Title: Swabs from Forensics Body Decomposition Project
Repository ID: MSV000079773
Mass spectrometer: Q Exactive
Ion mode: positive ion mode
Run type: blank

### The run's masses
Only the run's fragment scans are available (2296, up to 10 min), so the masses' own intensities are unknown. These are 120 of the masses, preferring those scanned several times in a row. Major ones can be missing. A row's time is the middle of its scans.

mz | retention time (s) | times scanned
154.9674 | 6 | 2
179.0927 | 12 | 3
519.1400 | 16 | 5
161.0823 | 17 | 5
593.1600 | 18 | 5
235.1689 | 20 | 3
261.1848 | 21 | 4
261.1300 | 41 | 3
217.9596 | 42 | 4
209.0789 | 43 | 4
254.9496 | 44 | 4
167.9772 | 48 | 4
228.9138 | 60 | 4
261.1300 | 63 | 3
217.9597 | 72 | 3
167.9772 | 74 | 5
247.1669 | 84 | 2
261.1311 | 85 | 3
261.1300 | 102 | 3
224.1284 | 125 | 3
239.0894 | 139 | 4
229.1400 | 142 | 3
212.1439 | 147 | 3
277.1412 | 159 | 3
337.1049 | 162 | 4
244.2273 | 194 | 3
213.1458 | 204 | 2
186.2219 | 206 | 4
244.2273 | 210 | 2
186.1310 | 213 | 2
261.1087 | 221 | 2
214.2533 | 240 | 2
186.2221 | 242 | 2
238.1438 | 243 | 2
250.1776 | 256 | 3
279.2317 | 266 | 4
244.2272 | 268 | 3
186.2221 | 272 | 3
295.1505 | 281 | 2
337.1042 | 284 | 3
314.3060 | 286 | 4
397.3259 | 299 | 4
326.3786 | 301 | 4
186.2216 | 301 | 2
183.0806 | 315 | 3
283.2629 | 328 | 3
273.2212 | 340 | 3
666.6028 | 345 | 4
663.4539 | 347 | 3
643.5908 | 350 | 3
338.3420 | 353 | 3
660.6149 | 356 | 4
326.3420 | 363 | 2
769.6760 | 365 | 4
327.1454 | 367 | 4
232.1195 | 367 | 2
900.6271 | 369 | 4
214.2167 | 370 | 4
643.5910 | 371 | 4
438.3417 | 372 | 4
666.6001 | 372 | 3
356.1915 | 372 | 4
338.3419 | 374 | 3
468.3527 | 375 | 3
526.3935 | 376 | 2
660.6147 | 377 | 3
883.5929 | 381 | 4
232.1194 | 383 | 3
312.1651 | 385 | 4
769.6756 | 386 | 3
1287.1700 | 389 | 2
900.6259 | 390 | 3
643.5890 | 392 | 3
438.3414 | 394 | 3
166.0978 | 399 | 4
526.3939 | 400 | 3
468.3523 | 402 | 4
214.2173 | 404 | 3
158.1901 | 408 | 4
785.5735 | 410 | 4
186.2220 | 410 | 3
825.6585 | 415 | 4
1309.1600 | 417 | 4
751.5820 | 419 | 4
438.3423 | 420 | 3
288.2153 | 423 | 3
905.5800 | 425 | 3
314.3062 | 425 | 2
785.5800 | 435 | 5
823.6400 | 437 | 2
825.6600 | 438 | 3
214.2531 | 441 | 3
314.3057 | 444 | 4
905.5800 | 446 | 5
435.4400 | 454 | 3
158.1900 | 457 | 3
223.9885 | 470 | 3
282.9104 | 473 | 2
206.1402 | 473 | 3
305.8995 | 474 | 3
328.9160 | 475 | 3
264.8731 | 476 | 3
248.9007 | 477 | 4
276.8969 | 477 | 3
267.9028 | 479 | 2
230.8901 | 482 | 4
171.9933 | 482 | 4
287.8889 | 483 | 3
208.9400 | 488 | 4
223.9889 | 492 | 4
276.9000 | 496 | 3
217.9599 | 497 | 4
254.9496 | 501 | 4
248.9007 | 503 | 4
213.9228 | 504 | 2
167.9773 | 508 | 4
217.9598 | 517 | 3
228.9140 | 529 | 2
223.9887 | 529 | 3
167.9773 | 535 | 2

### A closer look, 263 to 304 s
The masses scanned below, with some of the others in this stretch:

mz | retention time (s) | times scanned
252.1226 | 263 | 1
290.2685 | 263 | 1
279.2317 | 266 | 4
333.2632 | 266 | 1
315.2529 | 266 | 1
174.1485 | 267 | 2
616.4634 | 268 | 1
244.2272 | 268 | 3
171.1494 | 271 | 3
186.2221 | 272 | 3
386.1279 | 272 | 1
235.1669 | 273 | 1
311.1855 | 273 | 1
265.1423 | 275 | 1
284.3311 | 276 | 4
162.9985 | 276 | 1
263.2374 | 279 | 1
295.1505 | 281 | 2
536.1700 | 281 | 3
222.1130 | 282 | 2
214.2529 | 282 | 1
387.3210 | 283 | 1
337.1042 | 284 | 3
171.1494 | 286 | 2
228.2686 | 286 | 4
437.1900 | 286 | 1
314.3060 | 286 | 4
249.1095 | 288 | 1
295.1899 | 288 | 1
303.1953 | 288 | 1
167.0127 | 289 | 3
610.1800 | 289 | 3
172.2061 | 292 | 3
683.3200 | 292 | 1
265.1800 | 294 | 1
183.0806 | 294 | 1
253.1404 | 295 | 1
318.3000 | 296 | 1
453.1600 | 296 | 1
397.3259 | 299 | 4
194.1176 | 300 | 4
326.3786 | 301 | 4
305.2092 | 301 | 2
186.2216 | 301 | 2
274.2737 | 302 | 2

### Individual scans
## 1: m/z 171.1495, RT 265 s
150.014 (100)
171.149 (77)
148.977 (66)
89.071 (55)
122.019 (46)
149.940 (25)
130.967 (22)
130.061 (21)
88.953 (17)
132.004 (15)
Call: Tentative composition C9H19N2O+. The call may need more than this one scan. Much of the strong signal is not assigned to this ion.

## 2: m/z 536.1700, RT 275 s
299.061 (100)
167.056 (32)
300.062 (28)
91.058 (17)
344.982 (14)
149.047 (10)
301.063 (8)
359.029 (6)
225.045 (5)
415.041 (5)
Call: Likely siloxane background ion.

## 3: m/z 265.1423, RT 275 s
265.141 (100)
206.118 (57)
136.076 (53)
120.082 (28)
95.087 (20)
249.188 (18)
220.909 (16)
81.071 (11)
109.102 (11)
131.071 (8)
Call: By mass alone: 131.071 C6H11O3+, 109.102 C8H13+. Formula: undetermined. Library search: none.

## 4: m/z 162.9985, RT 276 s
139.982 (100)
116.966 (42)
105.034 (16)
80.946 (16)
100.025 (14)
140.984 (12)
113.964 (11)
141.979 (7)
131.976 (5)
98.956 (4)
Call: Likely inorganic or metal-containing ion.

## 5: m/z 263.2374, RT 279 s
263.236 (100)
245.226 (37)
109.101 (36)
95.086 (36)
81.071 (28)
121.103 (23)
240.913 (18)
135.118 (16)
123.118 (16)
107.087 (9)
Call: Ion formula C18H31O+; adduct and structure open. This scan alone may not settle the call.
Peaks:
- 95.086 C7H11+ loss of C11H20O
- 107.087 C8H11+ loss of C10H20O
- 109.101 C8H13+ loss of C10H18O
- 123.118 C9H15+ loss of C9H16O
- 135.118 C10H15+ loss of C8H16O
- 245.226 C18H29+ loss of H2O
- 263.236 C18H31O+ precursor

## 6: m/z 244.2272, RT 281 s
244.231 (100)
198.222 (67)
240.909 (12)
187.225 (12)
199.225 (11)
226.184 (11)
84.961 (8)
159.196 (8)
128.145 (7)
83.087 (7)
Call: Ion C14H30NO2+, likely [M+H]+ of C14H29NO2; structure open.

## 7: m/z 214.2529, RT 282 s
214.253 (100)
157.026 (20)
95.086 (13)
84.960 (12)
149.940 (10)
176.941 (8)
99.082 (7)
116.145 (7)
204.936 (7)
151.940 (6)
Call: Tentative composition C14H32N+.

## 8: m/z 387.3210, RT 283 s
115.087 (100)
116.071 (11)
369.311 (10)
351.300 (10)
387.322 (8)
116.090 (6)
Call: Tentatively 3-hydroxyhexadecanoyl ornithine, CCCCCCCCCCCCCC(O)CC(=O)NC(CCCN)C(=O)O or a related isomer (C21H42N2O4, [M+H]+). Class: Carboxylic acids and derivatives.
Peaks:
- 115.087 C5H11N2O+
- 116.071 C5H10NO2+
- 351.300 C21H39N2O2+ loss of 2 H2O
- 369.311 C21H41N2O3+ loss of H2O
- 387.322 C21H43N2O4+ precursor

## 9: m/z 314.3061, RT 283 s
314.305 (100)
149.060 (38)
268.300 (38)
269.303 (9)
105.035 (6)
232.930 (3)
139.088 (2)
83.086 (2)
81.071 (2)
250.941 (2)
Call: Tentative composition C19H40NO2+.

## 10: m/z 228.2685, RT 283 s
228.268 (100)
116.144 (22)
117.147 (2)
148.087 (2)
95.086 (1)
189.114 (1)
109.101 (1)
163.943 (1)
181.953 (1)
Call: Ion formula C15H34N+; adduct and structure open. Class: Organonitrogen compounds. This scan alone may not settle the call.
Peaks:
- 116.144 C7H18N+ loss of C8H16
- 228.268 C15H34N+ precursor

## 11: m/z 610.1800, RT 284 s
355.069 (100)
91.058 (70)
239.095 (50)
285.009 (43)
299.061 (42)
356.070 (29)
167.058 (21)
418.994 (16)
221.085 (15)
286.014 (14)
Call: Likely siloxane background ion.

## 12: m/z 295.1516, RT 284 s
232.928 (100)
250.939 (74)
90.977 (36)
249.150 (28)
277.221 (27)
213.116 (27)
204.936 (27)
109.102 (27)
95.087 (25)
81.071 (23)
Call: Formula: undetermined. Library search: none.

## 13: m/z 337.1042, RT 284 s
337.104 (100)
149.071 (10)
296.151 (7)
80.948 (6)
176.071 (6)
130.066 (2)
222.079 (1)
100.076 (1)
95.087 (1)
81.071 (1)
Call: By mass alone: 100.076 C5H10NO+, 81.071 C6H9+. Formula: undetermined. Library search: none.

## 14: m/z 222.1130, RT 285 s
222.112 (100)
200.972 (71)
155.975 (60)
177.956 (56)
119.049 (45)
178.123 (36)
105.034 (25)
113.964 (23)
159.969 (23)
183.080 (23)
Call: Ion formula C12H16NO3+; adduct and structure open. Much of the strong signal is not assigned to this ion.

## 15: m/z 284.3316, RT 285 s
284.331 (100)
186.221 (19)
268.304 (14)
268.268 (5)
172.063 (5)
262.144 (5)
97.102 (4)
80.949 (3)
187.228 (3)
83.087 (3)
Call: Tentative composition C19H42N+.

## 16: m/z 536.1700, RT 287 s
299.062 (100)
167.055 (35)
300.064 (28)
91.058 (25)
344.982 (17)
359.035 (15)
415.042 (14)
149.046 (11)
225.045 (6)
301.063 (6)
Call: Likely siloxane background ion.

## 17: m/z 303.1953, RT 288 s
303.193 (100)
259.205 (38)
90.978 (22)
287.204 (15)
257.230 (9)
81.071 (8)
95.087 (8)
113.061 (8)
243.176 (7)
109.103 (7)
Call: Mass differences fit CO2 to 259.205, C2H4O2 to 243.176. By mass alone: 113.061 C6H9O2+. Formula: undetermined. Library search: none.

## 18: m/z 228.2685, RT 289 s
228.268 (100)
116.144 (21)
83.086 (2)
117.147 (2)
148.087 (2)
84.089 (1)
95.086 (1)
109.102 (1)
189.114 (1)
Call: Ion formula C15H34N+; adduct and structure open. Class: Organonitrogen compounds. This scan alone may not settle the call.
Peaks:
- 83.086 C6H11+
- 116.144 C7H18N+ loss of C8H16
- 228.268 C15H34N+ precursor

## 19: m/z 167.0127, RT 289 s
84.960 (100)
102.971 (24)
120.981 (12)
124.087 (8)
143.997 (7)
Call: Likely inorganic or metal-containing ion.

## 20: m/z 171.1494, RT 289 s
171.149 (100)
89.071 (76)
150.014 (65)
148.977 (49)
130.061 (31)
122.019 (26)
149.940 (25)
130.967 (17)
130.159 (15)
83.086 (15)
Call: Ion formula C9H19N2O+; adduct and structure open. This scan alone may not settle the call. Much of the strong signal is not assigned to this ion.

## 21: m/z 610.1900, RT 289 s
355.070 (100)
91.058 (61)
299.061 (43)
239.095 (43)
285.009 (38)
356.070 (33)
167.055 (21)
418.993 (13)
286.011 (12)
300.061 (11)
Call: Likely siloxane background ion.

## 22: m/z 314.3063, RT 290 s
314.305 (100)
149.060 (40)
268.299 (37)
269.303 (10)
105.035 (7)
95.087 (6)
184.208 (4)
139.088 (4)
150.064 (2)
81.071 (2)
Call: Tentative composition C19H40NO2+.

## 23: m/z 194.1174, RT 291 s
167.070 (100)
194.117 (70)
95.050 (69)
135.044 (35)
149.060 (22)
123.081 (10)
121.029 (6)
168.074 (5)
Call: Ion formula C11H16NO2+; adduct and structure open.
Peaks:
- 95.050 C6H7O+ loss of C5H9NO
- 121.029 C7H5O2+ loss of C4H11N
- 123.081 C8H11O+ loss of C3H5NO
- 135.044 C8H7O2+ loss of C3H9N
- 149.060 C9H9O2+ loss of C2H7N
- 194.117 C11H16NO2+ precursor

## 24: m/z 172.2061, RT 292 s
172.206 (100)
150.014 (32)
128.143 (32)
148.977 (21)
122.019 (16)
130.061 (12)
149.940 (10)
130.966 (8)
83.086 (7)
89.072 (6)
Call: Tentative composition C11H26N+.

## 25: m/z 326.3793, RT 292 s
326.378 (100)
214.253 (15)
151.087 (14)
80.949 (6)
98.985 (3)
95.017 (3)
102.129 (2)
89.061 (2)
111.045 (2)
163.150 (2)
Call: Tentative composition C22H48N+. The call may need more than this one scan.

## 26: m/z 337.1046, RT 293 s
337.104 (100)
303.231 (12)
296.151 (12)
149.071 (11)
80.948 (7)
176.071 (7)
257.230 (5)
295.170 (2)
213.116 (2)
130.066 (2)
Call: Tentative composition C18H18NaO5+. The call may need more than this one scan.

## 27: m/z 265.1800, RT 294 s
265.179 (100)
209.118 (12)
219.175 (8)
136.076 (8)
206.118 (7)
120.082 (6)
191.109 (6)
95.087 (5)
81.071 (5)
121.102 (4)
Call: Mass differences fit CH2O2 to 219.175, C4H8 to 209.118. Formula: undetermined. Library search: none.

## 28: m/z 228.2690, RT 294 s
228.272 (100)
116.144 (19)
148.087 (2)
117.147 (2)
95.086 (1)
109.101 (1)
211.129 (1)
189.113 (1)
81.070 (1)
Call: By mass alone: 116.144 C7H18N+. Ranked ion formulas (unconfirmed): C15H34N+, score 0.59. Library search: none.

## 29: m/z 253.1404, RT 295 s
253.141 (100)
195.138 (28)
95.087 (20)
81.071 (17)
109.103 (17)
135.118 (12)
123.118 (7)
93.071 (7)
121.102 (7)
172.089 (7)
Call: By mass alone: 123.118 C9H15+. Formula: undetermined. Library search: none.

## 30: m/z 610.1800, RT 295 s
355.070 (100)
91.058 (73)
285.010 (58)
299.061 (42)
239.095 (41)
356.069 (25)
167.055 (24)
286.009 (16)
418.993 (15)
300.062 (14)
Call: Likely siloxane background ion.

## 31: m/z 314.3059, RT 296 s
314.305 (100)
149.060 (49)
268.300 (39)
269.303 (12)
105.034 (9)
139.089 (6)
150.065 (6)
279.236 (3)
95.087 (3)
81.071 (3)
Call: Tentative composition C19H40NO2+.

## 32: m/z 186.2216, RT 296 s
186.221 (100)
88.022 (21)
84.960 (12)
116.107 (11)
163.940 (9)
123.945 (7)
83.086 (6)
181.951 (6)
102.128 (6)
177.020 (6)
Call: Ion formula C12H28N+; adduct and structure open. May be an in-source fragment.

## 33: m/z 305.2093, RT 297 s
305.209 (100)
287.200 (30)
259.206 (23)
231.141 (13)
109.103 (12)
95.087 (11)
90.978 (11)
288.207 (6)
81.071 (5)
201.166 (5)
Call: Mass differences fit H2O to 287.200, CH2O2 to 259.206. By mass alone: 81.071 C6H9+. Formula: undetermined. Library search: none.

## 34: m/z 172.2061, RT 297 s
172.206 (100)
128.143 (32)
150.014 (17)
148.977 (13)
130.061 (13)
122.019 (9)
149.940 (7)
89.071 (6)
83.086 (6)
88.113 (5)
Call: Tentative composition C11H26N+.

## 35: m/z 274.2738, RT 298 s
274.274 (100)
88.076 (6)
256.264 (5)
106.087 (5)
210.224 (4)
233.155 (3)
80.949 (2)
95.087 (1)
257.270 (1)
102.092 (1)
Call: Tentatively Lauryldiethanolamine, CCCCCCCCCCCCN(CCO)CCO or a related isomer (C16H35NO2, [M+H]+). This scan alone may not settle the call.
Peaks:
- 88.076 C4H10NO+ loss of C12H26O
- 95.087 C7H11+
- 102.092 C5H12NO+ loss of C11H24O
- 106.087 C4H12NO2+ loss of C12H24
- 256.264 C16H34NO+ loss of H2O
- 274.274 C16H36NO2+ precursor

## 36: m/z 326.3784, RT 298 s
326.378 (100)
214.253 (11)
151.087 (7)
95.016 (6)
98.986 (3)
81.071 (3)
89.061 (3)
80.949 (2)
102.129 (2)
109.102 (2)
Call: Tentative composition C22H48N+. The call may need more than this one scan.

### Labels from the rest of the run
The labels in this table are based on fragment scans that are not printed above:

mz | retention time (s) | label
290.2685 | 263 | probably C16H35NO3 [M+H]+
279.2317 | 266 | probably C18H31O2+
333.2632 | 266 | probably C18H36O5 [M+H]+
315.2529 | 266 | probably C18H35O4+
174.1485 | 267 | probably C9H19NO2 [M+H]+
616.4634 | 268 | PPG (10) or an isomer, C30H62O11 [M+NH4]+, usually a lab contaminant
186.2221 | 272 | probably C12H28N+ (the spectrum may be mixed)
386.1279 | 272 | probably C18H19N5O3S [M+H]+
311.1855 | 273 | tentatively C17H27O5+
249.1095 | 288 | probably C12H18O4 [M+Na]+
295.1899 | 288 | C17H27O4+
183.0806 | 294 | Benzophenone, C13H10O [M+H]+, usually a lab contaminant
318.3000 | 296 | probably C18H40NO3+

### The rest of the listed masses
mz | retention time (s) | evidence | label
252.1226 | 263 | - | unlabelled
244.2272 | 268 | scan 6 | probably C14H29NO2 [M+H]+
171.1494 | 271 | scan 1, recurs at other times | tentatively C9H19N2O+ (the spectrum may be mixed) (perhaps background, or a peak's tail)
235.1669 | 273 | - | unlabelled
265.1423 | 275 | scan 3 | unlabelled
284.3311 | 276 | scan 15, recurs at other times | tentatively C19H42N+ (perhaps background, or a peak's tail)
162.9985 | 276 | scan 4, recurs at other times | probably an inorganic or metal-containing ion (perhaps background, or a peak's tail)
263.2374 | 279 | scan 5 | probably C18H31O+
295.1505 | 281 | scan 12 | unlabelled
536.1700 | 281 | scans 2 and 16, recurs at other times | probably a siloxane background ion (perhaps background, or a peak's tail)
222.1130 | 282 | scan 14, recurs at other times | probably C12H16NO3+ (the spectrum may be mixed) (perhaps background, or a peak's tail)
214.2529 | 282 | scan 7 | tentatively C14H32N+
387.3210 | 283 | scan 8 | tentatively 3-hydroxyhexadecanoyl ornithine or an isomer, C21H42N2O4 [M+H]+
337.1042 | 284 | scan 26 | tentatively C18H18NaO5+
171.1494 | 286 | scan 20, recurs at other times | probably C9H19N2O+ (the spectrum may be mixed) (perhaps background, or a peak's tail)
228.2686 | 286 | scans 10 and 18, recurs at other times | probably C15H34N+ (perhaps background, or a peak's tail)
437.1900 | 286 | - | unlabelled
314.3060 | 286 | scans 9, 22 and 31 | tentatively C19H40NO2+
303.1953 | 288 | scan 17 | unlabelled
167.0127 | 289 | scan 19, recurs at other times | probably an inorganic or metal-containing ion (perhaps background, or a peak's tail)
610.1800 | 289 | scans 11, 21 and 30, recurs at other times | probably a siloxane background ion (perhaps background, or a peak's tail)
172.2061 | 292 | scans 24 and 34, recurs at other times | tentatively C11H26N+ (perhaps background, or a peak's tail)
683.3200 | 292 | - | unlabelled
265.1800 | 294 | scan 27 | unlabelled
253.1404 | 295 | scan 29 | unlabelled
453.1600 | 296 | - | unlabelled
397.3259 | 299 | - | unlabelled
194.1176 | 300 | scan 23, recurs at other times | C11H16NO2+ (perhaps background, or a peak's tail)
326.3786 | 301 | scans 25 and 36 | tentatively C22H48N+
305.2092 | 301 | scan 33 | unlabelled
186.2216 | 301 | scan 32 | probably C12H28N+
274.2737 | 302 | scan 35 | tentatively Lauryldiethanolamine or an isomer, C16H35NO2 [M+H]+, usually a lab contaminant